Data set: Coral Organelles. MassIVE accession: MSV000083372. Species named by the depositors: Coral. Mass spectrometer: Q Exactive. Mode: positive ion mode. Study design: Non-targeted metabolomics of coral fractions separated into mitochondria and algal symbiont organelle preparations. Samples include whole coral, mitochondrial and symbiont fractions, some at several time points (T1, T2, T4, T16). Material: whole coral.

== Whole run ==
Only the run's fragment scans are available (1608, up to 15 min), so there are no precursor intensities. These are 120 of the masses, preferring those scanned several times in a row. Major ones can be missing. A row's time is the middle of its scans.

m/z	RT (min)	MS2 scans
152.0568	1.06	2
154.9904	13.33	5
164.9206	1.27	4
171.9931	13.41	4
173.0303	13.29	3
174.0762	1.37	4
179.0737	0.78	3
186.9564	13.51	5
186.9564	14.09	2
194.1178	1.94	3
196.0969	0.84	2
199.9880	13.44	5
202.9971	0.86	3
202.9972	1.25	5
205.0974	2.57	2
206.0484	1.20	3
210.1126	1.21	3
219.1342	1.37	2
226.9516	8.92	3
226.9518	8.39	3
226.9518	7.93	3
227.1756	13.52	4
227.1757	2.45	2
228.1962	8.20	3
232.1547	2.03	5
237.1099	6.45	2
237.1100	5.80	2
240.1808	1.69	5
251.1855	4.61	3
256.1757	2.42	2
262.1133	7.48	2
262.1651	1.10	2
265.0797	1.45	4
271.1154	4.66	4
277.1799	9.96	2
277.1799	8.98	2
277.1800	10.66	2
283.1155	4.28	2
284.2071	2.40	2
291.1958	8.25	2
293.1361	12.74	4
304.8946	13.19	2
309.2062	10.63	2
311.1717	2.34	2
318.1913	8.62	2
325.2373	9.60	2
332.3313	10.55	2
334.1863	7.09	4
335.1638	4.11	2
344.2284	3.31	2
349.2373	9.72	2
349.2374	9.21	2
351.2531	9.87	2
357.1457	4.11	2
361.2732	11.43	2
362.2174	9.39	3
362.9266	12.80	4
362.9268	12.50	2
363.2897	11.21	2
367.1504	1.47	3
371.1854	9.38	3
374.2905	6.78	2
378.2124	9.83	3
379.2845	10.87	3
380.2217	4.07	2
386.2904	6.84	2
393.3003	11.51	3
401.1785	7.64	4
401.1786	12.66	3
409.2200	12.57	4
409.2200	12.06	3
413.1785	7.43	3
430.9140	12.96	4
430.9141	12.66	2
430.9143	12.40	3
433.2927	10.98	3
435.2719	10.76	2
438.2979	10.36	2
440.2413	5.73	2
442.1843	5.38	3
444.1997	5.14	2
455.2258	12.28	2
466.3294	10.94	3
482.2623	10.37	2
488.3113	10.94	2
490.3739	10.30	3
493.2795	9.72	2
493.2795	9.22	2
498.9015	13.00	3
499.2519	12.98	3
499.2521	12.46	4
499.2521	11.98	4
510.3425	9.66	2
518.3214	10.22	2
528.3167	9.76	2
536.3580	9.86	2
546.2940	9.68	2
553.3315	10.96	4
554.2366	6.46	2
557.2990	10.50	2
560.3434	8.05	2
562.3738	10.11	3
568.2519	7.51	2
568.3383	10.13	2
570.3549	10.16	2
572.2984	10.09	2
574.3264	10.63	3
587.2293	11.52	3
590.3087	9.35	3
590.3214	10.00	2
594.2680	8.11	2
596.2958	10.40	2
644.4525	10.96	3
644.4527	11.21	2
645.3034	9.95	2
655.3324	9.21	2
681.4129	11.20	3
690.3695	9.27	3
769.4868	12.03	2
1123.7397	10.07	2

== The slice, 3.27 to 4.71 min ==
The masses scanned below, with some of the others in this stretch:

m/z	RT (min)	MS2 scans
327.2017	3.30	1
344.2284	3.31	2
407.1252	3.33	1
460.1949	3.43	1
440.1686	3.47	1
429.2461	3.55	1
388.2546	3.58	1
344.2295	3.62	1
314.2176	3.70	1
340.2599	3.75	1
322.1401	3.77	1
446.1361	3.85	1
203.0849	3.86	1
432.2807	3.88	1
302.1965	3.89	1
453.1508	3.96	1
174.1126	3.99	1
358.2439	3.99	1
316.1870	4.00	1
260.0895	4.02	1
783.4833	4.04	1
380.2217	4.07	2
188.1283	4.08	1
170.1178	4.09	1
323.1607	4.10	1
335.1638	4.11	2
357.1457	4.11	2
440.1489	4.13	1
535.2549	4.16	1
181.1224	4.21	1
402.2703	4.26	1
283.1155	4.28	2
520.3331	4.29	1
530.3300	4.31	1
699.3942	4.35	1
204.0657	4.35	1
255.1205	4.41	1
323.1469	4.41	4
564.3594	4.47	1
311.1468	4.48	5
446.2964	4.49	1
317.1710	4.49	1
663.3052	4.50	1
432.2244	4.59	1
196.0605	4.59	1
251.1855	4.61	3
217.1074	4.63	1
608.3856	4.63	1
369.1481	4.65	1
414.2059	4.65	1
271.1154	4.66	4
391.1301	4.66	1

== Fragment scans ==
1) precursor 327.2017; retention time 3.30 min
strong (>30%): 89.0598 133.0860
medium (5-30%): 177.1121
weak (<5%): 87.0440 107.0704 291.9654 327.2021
Best structure, with high confidence: heptaethylene glycol, OCCOCCOCCOCCOCCOCCOCCO (C14H30O8, [M+H]+). Class: Organooxygen compounds.
Ranked candidates for C14H30O8 [M+H]+: heptaethylene glycol, OCCOCCOCCOCCOCCOCCOCCO 97% | something else 3%
Fragment ions: 327.2021 C14H31O8+ (precursor) | 177.1121 C8H17O4+ from *CCOCCOCCOCCO | 133.0860 C6H13O3+ from *CCOCCOCCO | 89.0598 C4H9O2+ from *CCOCCO

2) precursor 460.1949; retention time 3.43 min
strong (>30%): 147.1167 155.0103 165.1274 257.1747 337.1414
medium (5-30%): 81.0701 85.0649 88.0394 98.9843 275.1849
Ranked ion formulas (unconfirmed): C22H31NNaO8+, score 0.18. Small ions: 165.1274 C11H17O+, 147.1167 C11H15+, 88.0394 C3H6NO2+, 85.0649 C5H9O+, 81.0701 C6H9+.

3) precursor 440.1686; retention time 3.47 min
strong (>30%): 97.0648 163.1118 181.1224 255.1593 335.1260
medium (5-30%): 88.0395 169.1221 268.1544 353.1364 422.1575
Ranked ion formulas (unconfirmed): C22H27NNaO7+, score 0.79. The first would be C22H27NO7 as [M+Na]+. If C22H27NNaO7+: assigned product ions: 422.1575 C22H25NNaO6+, 353.1364 C19H22NaO5+, 335.1260 C19H20NaO4+, 268.1544 C14H22NO4+, 255.1593 C14H23O4+, 181.1224 C11H17O2+, 169.1221 C10H17O2+, 163.1118 C11H15O+, 97.0648 C6H9O+, 88.0395 C3H6NO2+. Neutral losses: H2O to 422.1575.

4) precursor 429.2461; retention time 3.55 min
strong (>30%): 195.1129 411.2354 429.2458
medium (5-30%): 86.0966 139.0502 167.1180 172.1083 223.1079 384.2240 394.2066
Ranked ion formulas (unconfirmed): C18H33N6O6+, score 0.78. The first would be C18H32N6O6 as [M+H]+. If C18H33N6O6+: assigned product ions: 411.2354 C18H31N6O5+, 384.2240 C17H30N5O5+, 223.1079 C11H15N2O3+, 195.1129 C10H15N2O2+, 172.1083 C7H14N3O2+, 167.1180 C9H15N2O+, 139.0502 C6H7N2O2+, 86.0966 C5H12N+. Neutral losses: H2O to 411.2354.

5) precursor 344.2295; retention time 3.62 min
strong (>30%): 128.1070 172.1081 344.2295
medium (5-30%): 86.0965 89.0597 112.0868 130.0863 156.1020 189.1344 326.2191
Ion C15H30N5O4+, likely [M+H]+ of C15H29N5O4; structure open.
Fragment ions: 344.2295 C15H30N5O4+ (precursor) | 326.2191 C15H28N5O3+ (loss of H2O) | 189.1344 C7H17N4O2+ | 172.1081 C7H14N3O2+ | 156.1020 C8H14NO2+ | 130.0863 C6H12NO2+ | 128.1070 C7H14NO+ | 112.0868 C5H10N3+ | 86.0965 C5H12N+

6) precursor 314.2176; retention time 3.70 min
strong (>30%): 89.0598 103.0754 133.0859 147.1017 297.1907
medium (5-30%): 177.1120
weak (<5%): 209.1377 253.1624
[M+NH4]+ of C13H28O7, probably hexaethylene glycol monomethyl ether, COCCOCCOCCOCCOCCOCCO. Class: Organooxygen compounds.
Ranked candidates for C13H28O7 [M+NH4]+: hexaethylene glycol monomethyl ether, COCCOCCOCCOCCOCCOCCO 80% | something else 20%
Fragment ions: 297.1907 C13H29O7+ (loss of NH3) | 147.1017 C7H15O3+ from *CCOCCOCCOC | 133.0859 C6H13O3+ | 103.0754 C5H11O2+ from *CCOCCOC | 89.0598 C4H9O2+

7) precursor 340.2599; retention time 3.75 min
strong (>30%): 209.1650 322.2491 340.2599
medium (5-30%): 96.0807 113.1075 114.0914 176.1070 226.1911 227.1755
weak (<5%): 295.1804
[M+H]+ of C18H33N3O3, probably O=C1CCCCCNC(=O)CCCCCNC(=O)CCCCCN1. Class: Lactams.
Ranked candidates for C18H33N3O3 [M+H]+: O=C1CCCCCNC(=O)CCCCCNC(=O)CCCCCN1 74% | something else 26%
Fragment ions: 340.2599 C18H34N3O3+ (precursor) | 322.2491 C18H32N3O2+ (loss of H2O) | 227.1755 C12H23N2O2+ | 226.1911 C12H24N3O+ | 209.1650 C12H21N2O+ | 176.1070 C11H14NO+ | 114.0914 C6H12NO+ | 113.1075 C6H13N2+ | 96.0807 C6H10N+

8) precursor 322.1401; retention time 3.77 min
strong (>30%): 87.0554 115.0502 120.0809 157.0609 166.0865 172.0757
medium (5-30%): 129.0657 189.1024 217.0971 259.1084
Ion C15H20N3O5+, likely [M+H]+ of C15H19N3O5; structure open. Class: Carboxylic acids and derivatives.
Ranked candidates for C15H19N3O5 [M+H]+: CC(=O)NC(CC(N)=O)C(=O)NC(Cc1ccccc1)C(=O)O (in silico) 24% | something else 76%
Fragment ions: 259.1084 C14H15N2O3+ (loss of CH5NO2) | 217.0971 C12H13N2O2+ | 189.1024 C11H13N2O+ | 172.0757 C11H10NO+ | 166.0865 C9H12NO2+ | 157.0609 C6H9N2O3+ | 129.0657 C5H9N2O2+ | 120.0809 C8H10N+ | 115.0502 C4H7N2O2+ | 87.0554 C3H7N2O+

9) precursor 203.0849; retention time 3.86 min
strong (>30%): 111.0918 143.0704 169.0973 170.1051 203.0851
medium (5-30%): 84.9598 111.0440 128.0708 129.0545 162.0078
Tentative composition C8H15N2O2S+.
Fragment ions: 203.0851 C8H15N2O2S+ (precursor) | 169.0973 C8H13N2O2+ (loss of H2S) | 128.0708 C6H10NO2+ (loss of C2H5NS) | 111.0918 C6H11N2+ (loss of C2H4O2S) | 111.0440 C6H7O2+ (loss of C2H8N2S)

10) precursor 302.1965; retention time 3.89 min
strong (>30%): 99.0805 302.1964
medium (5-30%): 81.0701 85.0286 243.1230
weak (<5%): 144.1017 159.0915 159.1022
The ion is C15H28NO5+.
Fragment ions: 302.1964 C15H28NO5+ (precursor) | 243.1230 C12H19O5+ (loss of C3H9N) | 99.0805 C6H11O+ | 85.0286 C4H5O2+ | 81.0701 C6H9+

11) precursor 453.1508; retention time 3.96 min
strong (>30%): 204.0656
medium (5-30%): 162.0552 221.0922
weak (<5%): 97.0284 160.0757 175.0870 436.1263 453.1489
Ranked ion formulas (unconfirmed): C20H25N2O10+, score 0.78; C21H29N2O5S2+, score 0.17. The first would be C20H24N2O10 as [M+H]+. If C20H25N2O10+: peaks explained: 221.0922 C11H13N2O3+, 204.0656 C11H10NO3+, 162.0552 C9H8NO2+, 160.0757 C10H10NO+, 97.0284 C5H5O2+.

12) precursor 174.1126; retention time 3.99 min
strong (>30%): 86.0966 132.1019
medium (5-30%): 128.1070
Tentatively N-acetyl-l-leucine, CC(=O)NC(CC(C)C)C(=O)O or a related isomer (C8H15NO3, [M+H]+). Class: Carboxylic acids and derivatives.
Fragment ions: 132.1019 C6H14NO2+ (loss of C2H2O) | 128.1070 C7H14NO+ (loss of CH2O2) | 86.0966 C5H12N+ (loss of C3H4O3)

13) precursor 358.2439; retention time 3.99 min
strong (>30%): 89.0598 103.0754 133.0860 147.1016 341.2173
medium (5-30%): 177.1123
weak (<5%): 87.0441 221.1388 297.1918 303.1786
[M+NH4]+ of C15H32O8, probably COCCOCCOCCOCCOCCOCCOCCO. Class: Organooxygen compounds.
Ranked candidates for C15H32O8 [M+NH4]+: COCCOCCOCCOCCOCCOCCOCCO 76% | something else 24%
Fragment ions: 341.2173 C15H33O8+ (loss of NH3) | 177.1123 C8H17O4+ | 147.1016 C7H15O3+ from *CCOCCOCCOC | 133.0860 C6H13O3+ | 103.0754 C5H11O2+ from *CCOCCOC | 89.0598 C4H9O2+

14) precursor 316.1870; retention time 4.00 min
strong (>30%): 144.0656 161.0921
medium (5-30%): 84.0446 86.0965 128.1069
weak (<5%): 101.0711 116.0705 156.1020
Ranked ion formulas (unconfirmed): C14H26N3O5+, score 0.82. The first would be C14H25N3O5 as [M+H]+. If C14H26N3O5+: assigned product ions: 161.0921 C6H13N2O3+, 144.0656 C6H10NO3+, 128.1069 C7H14NO+, 101.0711 C4H9N2O+, 86.0965 C5H12N+, 84.0446 C4H6NO+.

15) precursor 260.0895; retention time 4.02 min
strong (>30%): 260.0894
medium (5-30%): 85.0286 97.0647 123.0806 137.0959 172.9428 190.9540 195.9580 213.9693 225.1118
Small ions: 137.0959 C9H13O+, 123.0806 C8H11O+, 97.0647 C6H9O+, 85.0286 C4H5O2+.

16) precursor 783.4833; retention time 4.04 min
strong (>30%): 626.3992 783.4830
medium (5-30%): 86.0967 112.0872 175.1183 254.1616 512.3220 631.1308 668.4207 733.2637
Small ions: 112.0872 C5H10N3+, 86.0967 C5H12N+. Often a marker: 86.0967 (leucine or isoleucine immonium); isomers are possible.

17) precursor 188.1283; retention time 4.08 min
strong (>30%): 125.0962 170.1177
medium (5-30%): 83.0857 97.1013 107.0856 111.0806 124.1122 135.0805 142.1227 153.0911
Tentatively 9-amino-9-oxononanoic acid, NC(=O)CCCCCCCC(=O)O (C9H17NO3, [M+H]+). Class: Fatty Acyls.
Ranked candidates for C9H17NO3 [M+H]+: 9-amino-9-oxononanoic acid, NC(=O)CCCCCCCC(=O)O 53% | 8-amino-7-oxononanoic acid, CC(N)C(=O)CCCCCC(=O)O 7% | 8-amino-2-methyl-8-oxooctanoic acid, CC(CCCCCC(N)=O)C(=O)O 5% | something else 35%
Fragment ions: 170.1177 C9H16NO2+ (loss of H2O) | 153.0911 C9H13O2+ (loss of H2O + NH3) | 142.1227 C8H16NO+ (loss of CH2O2) | 135.0805 C9H11O+ (loss of 2 H2O + NH3) | 125.0962 C8H13O+ (loss of CH5NO2) | 124.1122 C8H14N+ (loss of CH2O2 + H2O) | 111.0806 C7H11O+ (loss of C2H7NO2) | 107.0856 C8H11+ | 97.1013 C7H13+ (loss of C2H5NO3) | 83.0857 C6H11+

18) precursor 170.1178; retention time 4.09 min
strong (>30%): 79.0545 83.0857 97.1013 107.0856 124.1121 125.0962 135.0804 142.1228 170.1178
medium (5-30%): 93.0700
Appears at about the same time as scan 17, and the two masses fit one molecule, C9H17NO3, as [M+H]+ there and [M+H-H2O]+ here. The ion is then C9H16NO2+.
Fragment ions: 170.1178 C9H16NO2+ (precursor) | 142.1228 C8H16NO+ (loss of CO) | 135.0804 C9H11O+ (loss of H2O + NH3) | 125.0962 C8H13O+ (loss of CH3NO) | 124.1121 C8H14N+ (loss of CH2O2) | 107.0856 C8H11+ (loss of CH5NO2) | 97.1013 C7H13+ (loss of C2H3NO2) | 93.0700 C7H9+ (loss of C2H7NO2) | 83.0857 C6H11+ (loss of C3H5NO2) | 79.0545 C6H7+ (loss of C3H9NO2)

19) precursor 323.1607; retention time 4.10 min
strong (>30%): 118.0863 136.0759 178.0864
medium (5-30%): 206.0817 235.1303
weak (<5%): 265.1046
Ion C16H23N2O5+, likely [M+H]+ of C16H22N2O5; structure open. Class: Carboxylic acids and derivatives.
Fragment ions: 206.0817 C11H12NO3+ | 178.0864 C10H12NO2+ | 136.0759 C8H10NO+ | 118.0863 C5H12NO2+

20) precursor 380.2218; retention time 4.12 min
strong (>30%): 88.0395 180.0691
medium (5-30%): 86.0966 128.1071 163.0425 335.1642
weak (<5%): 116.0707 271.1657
Ranked ion formulas (unconfirmed): C16H34N3O5S+, score 0.72. The first would be C16H33N3O5S as [M+H]+. If C16H34N3O5S+: fragment formulas: 335.1642 C14H27N2O5S+, 180.0691 C6H14NO3S+, 163.0425 C6H11O3S+, 128.1071 C7H14NO+, 116.0707 C5H10NO2+, 88.0395 C3H6NO2+, 86.0966 C5H12N+.

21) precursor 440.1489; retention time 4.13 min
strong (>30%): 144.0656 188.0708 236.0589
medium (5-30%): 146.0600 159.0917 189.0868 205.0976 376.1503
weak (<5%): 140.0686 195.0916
Tentative composition C19H26N3O7S+.
Fragment ions: 376.1503 C18H22N3O6+ (loss of CH4OS) | 236.0589 C8H14NO5S+ | 205.0976 C11H13N2O2+ | 189.0868 C7H13N2O4+ | 188.0708 C11H10NO2+ | 159.0917 C10H11N2+ | 146.0600 C9H8NO+ | 144.0656 C6H10NO3+

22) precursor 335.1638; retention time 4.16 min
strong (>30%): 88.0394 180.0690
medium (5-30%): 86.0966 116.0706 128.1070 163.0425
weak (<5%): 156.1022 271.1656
Ion C14H27N2O5S+, likely [M+H]+ of C14H26N2O5S; structure open. Class: Carboxylic acids and derivatives.
Fragment ions: 271.1656 C13H23N2O4+ (loss of CH4OS) | 180.0690 C6H14NO3S+ | 163.0425 C6H11O3S+ | 128.1070 C7H14NO+ | 116.0706 C5H10NO2+ | 88.0394 C3H6NO2+ | 86.0966 C5H12N+

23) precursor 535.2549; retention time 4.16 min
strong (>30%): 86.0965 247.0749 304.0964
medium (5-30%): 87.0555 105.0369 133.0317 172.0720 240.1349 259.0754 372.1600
Ranked ion formulas (unconfirmed): C21H39N6O8S+, score 0.22. Small ions: 172.0720 C6H10N3O3+, 87.0555 C3H7N2O+, 86.0965 C5H12N+. Often a marker: 86.0965 (leucine or isoleucine immonium); isomers are possible.

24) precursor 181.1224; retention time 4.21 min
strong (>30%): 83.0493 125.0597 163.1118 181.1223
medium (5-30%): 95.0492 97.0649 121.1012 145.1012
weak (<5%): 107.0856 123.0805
Ion C11H17O2+, likely [M+H]+ of C11H16O2; structure open.
Ranked candidates for C11H16O2 [M+H]+: 3-methyl-1-(7-oxabicyclo[2.2.1]heptan-2-yl)but-2-en-1-one, CC(C)=CC(=O)C1CC2CCC1O2 10% | 2,2-dimethyl-5,6,7,8-tetrahydro-3H-chromen-4-one, CC1(C)CC(=O)C2=C(CCCC2)O1 6% | CC(C)=CC(=O)CC1CCCC1=O (in silico) 3% | something else 81%
Fragment ions: 181.1223 C11H17O2+ (precursor) | 163.1118 C11H15O+ (loss of H2O) | 145.1012 C11H13+ (loss of 2 H2O) | 125.0597 C7H9O2+ (loss of C4H8) | 121.1012 C9H13+ (loss of C2H4O2) | 97.0649 C6H9O+ (loss of C5H8O) | 95.0492 C6H7O+ (loss of C5H10O) | 83.0493 C5H7O+ (loss of C6H10O)

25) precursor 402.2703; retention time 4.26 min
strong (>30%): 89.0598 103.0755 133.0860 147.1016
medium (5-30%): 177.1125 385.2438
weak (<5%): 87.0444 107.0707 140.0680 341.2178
[M+NH4]+ of C17H36O9, probably COCCOCCOCCOCCOCCOCCOCCOCCO. Class: Organooxygen compounds.
Ranked candidates for C17H36O9 [M+NH4]+: COCCOCCOCCOCCOCCOCCOCCOCCO 77% | something else 23%
Fragment ions: 385.2438 C17H37O9+ (loss of NH3) | 177.1125 C8H17O4+ | 147.1016 C7H15O3+ from *CCOCCOCCOC | 133.0860 C6H13O3+ | 103.0755 C5H11O2+ from *CCOCCOC | 89.0598 C4H9O2+ | 87.0444 C4H7O2+

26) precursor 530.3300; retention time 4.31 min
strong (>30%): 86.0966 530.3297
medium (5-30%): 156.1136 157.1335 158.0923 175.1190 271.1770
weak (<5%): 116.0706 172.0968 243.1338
Ion C23H44N7O7+, likely [M+H]+ of C23H43N7O7; structure open.
Fragment ions: 530.3297 C23H44N7O7+ (precursor) | 271.1770 C12H23N4O3+ | 243.1338 C11H19N2O4+ | 175.1190 C6H15N4O2+ | 172.0968 C8H14NO3+ | 158.0923 C6H12N3O2+ | 157.1335 C8H17N2O+ | 156.1136 C7H14N3O+ | 116.0706 C5H10NO2+ | 86.0966 C5H12N+

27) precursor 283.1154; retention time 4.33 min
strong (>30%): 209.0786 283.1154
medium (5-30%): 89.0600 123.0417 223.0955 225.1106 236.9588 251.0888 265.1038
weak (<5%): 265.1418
Ion C12H20NaO6+, likely [M+Na]+ of C12H20O6; structure open.
Fragment ions: 283.1154 C12H20NaO6+ (precursor) | 265.1038 C12H18NaO5+ (loss of H2O) | 251.0888 C11H16NaO5+ (loss of CH4O) | 225.1106 C10H18NaO4+ (loss of C2H2O2) | 209.0786 C9H14NaO4+ (loss of C3H6O2) | 123.0417 C5H8NaO2+ | 89.0600 C4H9O2+

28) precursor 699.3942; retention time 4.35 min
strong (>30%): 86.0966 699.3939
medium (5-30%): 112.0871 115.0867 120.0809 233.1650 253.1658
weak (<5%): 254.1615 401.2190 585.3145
Small ions: 120.0809 C8H10N+, 115.0867 C5H11N2O+, 112.0871 C5H10N3+, 86.0966 C5H12N+. Often a marker: 120.0809 (phenylalanine immonium), 86.0966 (leucine or isoleucine immonium); isomers are possible.

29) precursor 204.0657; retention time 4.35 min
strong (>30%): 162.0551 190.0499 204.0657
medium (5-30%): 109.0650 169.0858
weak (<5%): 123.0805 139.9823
Ion C11H10NO3+, likely [M+H]+ of C11H9NO3; structure open.
Ranked candidates for C11H9NO3 [M+H]+: methyl 4-oxo-1H-quinoline-2-carboxylate, COC(=O)c1cc(=O)c2ccccc2[nH]1 25% | something else 75%
Fragment ions: 204.0657 C11H10NO3+ (precursor) | 190.0499 C10H8NO3+ (loss of CH2) | 162.0551 C9H8NO2+ (loss of C2H2O)

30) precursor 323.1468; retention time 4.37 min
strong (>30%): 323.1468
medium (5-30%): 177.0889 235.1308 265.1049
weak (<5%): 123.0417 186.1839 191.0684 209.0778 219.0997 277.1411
Ion C15H24NaO6+, likely [M+Na]+ of C15H24O6; structure open.
Fragment ions: 323.1468 C15H24NaO6+ (precursor) | 277.1411 C14H22NaO4+ (loss of CH2O2) | 265.1049 C12H18NaO5+ (loss of C3H6O) | 235.1308 C12H20NaO3+ (loss of C3H4O3) | 219.0997 C11H16NaO3+ | 209.0778 C9H14NaO4+ | 191.0684 C9H12NaO3+ | 177.0889 C9H14NaO2+ | 123.0417 C5H8NaO2+

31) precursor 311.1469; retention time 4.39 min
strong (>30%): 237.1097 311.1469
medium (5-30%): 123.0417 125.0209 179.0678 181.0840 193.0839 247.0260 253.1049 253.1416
Ion C14H24NaO6+, likely [M+Na]+ of C14H24O6; structure open.
Fragment ions: 311.1469 C14H24NaO6+ (precursor) | 253.1416 C12H22NaO4+ (loss of C2H2O2) | 253.1049 C11H18NaO5+ (loss of C3H6O) | 237.1097 C11H18NaO4+ (loss of C3H6O2) | 193.0839 C9H14NaO3+ | 181.0840 C8H14NaO3+ | 179.0678 C8H12NaO3+ | 125.0209 C4H6NaO3+ | 123.0417 C5H8NaO2+

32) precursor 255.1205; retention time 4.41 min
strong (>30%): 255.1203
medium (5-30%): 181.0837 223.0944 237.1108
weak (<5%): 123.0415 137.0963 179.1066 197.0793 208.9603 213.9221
Tentative composition C11H20NaO5+.
Fragment ions: 255.1203 C11H20NaO5+ (precursor) | 237.1108 C11H18NaO4+ (loss of H2O) | 223.0944 C10H16NaO4+ (loss of CH4O) | 197.0793 C8H14NaO4+ (loss of C3H6O) | 181.0837 C8H14NaO3+ (loss of C3H6O2) | 179.1066 C11H15O2+ | 137.0963 C9H13O+ | 123.0415 C5H8NaO2+

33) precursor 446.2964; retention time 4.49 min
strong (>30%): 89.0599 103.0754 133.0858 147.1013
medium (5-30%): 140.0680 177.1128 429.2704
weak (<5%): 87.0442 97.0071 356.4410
Ion C19H44NO10+, likely [M+NH4]+ of C19H40O10; structure open. Class: Organooxygen compounds.
Ranked candidates for C19H40O10 [M+NH4]+: nonaethylene glycol monomethyl ether, COCCOCCOCCOCCOCCOCCOCCOCCOCCO 50% | something else 50%
Fragment ions: 429.2704 C19H41O10+ (loss of NH3) | 177.1128 C8H17O4+ | 147.1013 C7H15O3+ | 133.0858 C6H13O3+ | 103.0754 C5H11O2+ | 89.0599 C4H9O2+ | 87.0442 C4H7O2+

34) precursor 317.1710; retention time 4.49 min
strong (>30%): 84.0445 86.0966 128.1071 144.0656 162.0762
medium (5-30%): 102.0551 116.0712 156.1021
Ion C14H25N2O6+, likely [M+H]+ of C14H24N2O6; structure open. Class: Carboxylic acids and derivatives.
Fragment ions: 162.0762 C6H12NO4+ | 156.1021 C8H14NO2+ | 144.0656 C6H10NO3+ | 128.1071 C7H14NO+ | 116.0712 C5H10NO2+ | 102.0551 C4H8NO2+ | 86.0966 C5H12N+ | 84.0445 C4H6NO+

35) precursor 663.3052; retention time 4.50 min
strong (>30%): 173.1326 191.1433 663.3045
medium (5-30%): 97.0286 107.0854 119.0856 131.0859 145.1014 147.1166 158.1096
Small ions: 173.1326 C13H17+, 147.1166 C11H15+, 145.1014 C11H13+, 131.0859 C10H11+, 119.0856 C9H11+, 107.0854 C8H11+, 97.0286 C5H5O2+.

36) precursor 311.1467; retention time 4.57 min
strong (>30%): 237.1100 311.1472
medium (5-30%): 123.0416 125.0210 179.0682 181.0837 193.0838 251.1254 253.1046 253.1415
Ion C14H24NaO6+, likely [M+Na]+ of C14H24O6; structure open.
Fragment ions: 311.1472 C14H24NaO6+ (precursor) | 253.1415 C12H22NaO4+ (loss of C2H2O2) | 253.1046 C11H18NaO5+ (loss of C3H6O) | 251.1254 C12H20NaO4+ (loss of C2H4O2) | 237.1100 C11H18NaO4+ (loss of C3H6O2) | 193.0838 C9H14NaO3+ | 181.0837 C8H14NaO3+ | 179.0682 C8H12NaO3+ | 125.0210 C4H6NaO3+ | 123.0416 C5H8NaO2+

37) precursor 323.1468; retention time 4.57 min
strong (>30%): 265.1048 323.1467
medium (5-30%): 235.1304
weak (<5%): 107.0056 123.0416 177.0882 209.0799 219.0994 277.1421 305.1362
Ion C15H24NaO6+, likely [M+Na]+ of C15H24O6; structure open.
Fragment ions: 323.1467 C15H24NaO6+ (precursor) | 305.1362 C15H22NaO5+ (loss of H2O) | 277.1421 C14H22NaO4+ (loss of CH2O2) | 265.1048 C12H18NaO5+ (loss of C3H6O) | 235.1304 C12H20NaO3+ (loss of C3H4O3) | 219.0994 C11H16NaO3+ | 177.0882 C9H14NaO2+ | 123.0416 C5H8NaO2+

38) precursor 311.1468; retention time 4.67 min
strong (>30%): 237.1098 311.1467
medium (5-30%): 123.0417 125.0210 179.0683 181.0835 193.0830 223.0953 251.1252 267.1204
Ion C14H24NaO6+, likely [M+Na]+ of C14H24O6; structure open.
Fragment ions: 311.1467 C14H24NaO6+ (precursor) | 267.1204 C12H20NaO5+ (loss of C2H4O) | 251.1252 C12H20NaO4+ (loss of C2H4O2) | 237.1098 C11H18NaO4+ (loss of C3H6O2) | 193.0830 C9H14NaO3+ | 181.0835 C8H14NaO3+ | 179.0683 C8H12NaO3+ | 125.0210 C4H6NaO3+ | 123.0417 C5H8NaO2+

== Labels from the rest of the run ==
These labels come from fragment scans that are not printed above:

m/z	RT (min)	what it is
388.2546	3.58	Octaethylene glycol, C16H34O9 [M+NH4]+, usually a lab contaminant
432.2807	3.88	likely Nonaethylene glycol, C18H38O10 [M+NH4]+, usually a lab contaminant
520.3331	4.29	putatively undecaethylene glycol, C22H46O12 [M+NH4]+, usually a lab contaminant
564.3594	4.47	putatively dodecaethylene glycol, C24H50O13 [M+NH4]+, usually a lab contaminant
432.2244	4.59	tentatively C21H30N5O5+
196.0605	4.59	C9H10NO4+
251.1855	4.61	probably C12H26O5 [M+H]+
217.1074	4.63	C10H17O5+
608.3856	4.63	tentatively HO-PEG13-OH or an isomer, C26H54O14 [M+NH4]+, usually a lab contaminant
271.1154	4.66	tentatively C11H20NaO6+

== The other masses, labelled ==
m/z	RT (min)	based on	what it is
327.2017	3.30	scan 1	heptaethylene glycol, C14H30O8 [M+H]+, usually a lab contaminant
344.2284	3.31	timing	probably [M+NH4]+ of the molecule that gives 327.2017 (heptaethylene glycol), usually a lab contaminant
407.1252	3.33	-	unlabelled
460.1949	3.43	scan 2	unlabelled
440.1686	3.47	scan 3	unlabelled
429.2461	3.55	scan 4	unlabelled
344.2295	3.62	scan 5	probably C15H29N5O4 [M+H]+
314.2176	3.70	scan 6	likely hexaethylene glycol monomethyl ether, C13H28O7 [M+NH4]+, usually a lab contaminant
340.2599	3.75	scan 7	likely O=C1CCCCCNC(=O)CCCCCNC(=O)CCCCCN1, C18H33N3O3 [M+H]+, usually a lab contaminant
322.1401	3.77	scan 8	probably C15H19N3O5 [M+H]+
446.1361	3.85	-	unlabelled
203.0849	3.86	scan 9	tentatively C8H15N2O2S+
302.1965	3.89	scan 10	C15H28NO5+
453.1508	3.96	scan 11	unlabelled
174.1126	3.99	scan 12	tentatively N-acetyl-l-leucine or an isomer, C8H15NO3 [M+H]+
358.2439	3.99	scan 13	likely COCCOCCOCCOCCOCCOCCOCCO, C15H32O8 [M+NH4]+, usually a lab contaminant
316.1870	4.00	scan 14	unlabelled
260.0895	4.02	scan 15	unlabelled
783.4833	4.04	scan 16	unlabelled
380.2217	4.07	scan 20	unlabelled
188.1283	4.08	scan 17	tentatively 9-amino-9-oxononanoic acid, C9H17NO3 [M+H]+
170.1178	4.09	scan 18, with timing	probably [M+H-H2O]+ of the molecule that gives 188.1283 (tentatively 9-amino-9-oxononanoic acid)
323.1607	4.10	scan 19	probably C16H22N2O5 [M+H]+
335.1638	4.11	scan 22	probably C14H26N2O5S [M+H]+
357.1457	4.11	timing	probably [M+Na]+ of the molecule that gives 335.1638 (C14H26N2O5S)
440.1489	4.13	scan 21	tentatively C19H26N3O7S+
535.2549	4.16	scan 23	unlabelled
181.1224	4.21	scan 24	probably C11H16O2 [M+H]+
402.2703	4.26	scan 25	likely COCCOCCOCCOCCOCCOCCOCCOCCO, C17H36O9 [M+NH4]+, usually a lab contaminant
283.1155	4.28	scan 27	probably C12H20O6 [M+Na]+
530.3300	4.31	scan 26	probably C23H43N7O7 [M+H]+
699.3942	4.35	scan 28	unlabelled
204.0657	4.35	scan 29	probably C11H9NO3 [M+H]+
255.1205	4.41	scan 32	tentatively C11H20NaO5+
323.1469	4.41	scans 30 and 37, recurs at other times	probably C15H24O6 [M+Na]+ (perhaps background, or a peak's tail)
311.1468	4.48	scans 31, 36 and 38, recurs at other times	probably C14H24O6 [M+Na]+ (perhaps background, or a peak's tail)
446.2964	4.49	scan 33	probably C19H40O10 [M+NH4]+
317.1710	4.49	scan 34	probably C14H24N2O6 [M+H]+
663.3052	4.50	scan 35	unlabelled
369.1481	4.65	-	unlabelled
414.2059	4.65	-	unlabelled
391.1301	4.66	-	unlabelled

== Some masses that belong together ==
- At 3.30 min, 2 masses probably come from one molecule, heptaethylene glycol (C14H30O8), usually a lab contaminant: 327.2017 [M+H]+ and 344.2284 [M+NH4]+.
- At 4.08 min, 2 masses probably come from one molecule, tentatively 9-amino-9-oxononanoic acid (C9H17NO3): 188.1283 [M+H]+ and 170.1178 [M+H-H2O]+.
- At 4.11 min, 2 masses probably come from one molecule, C14H26N2O5S: 335.1638 [M+H]+ and 357.1457 [M+Na]+.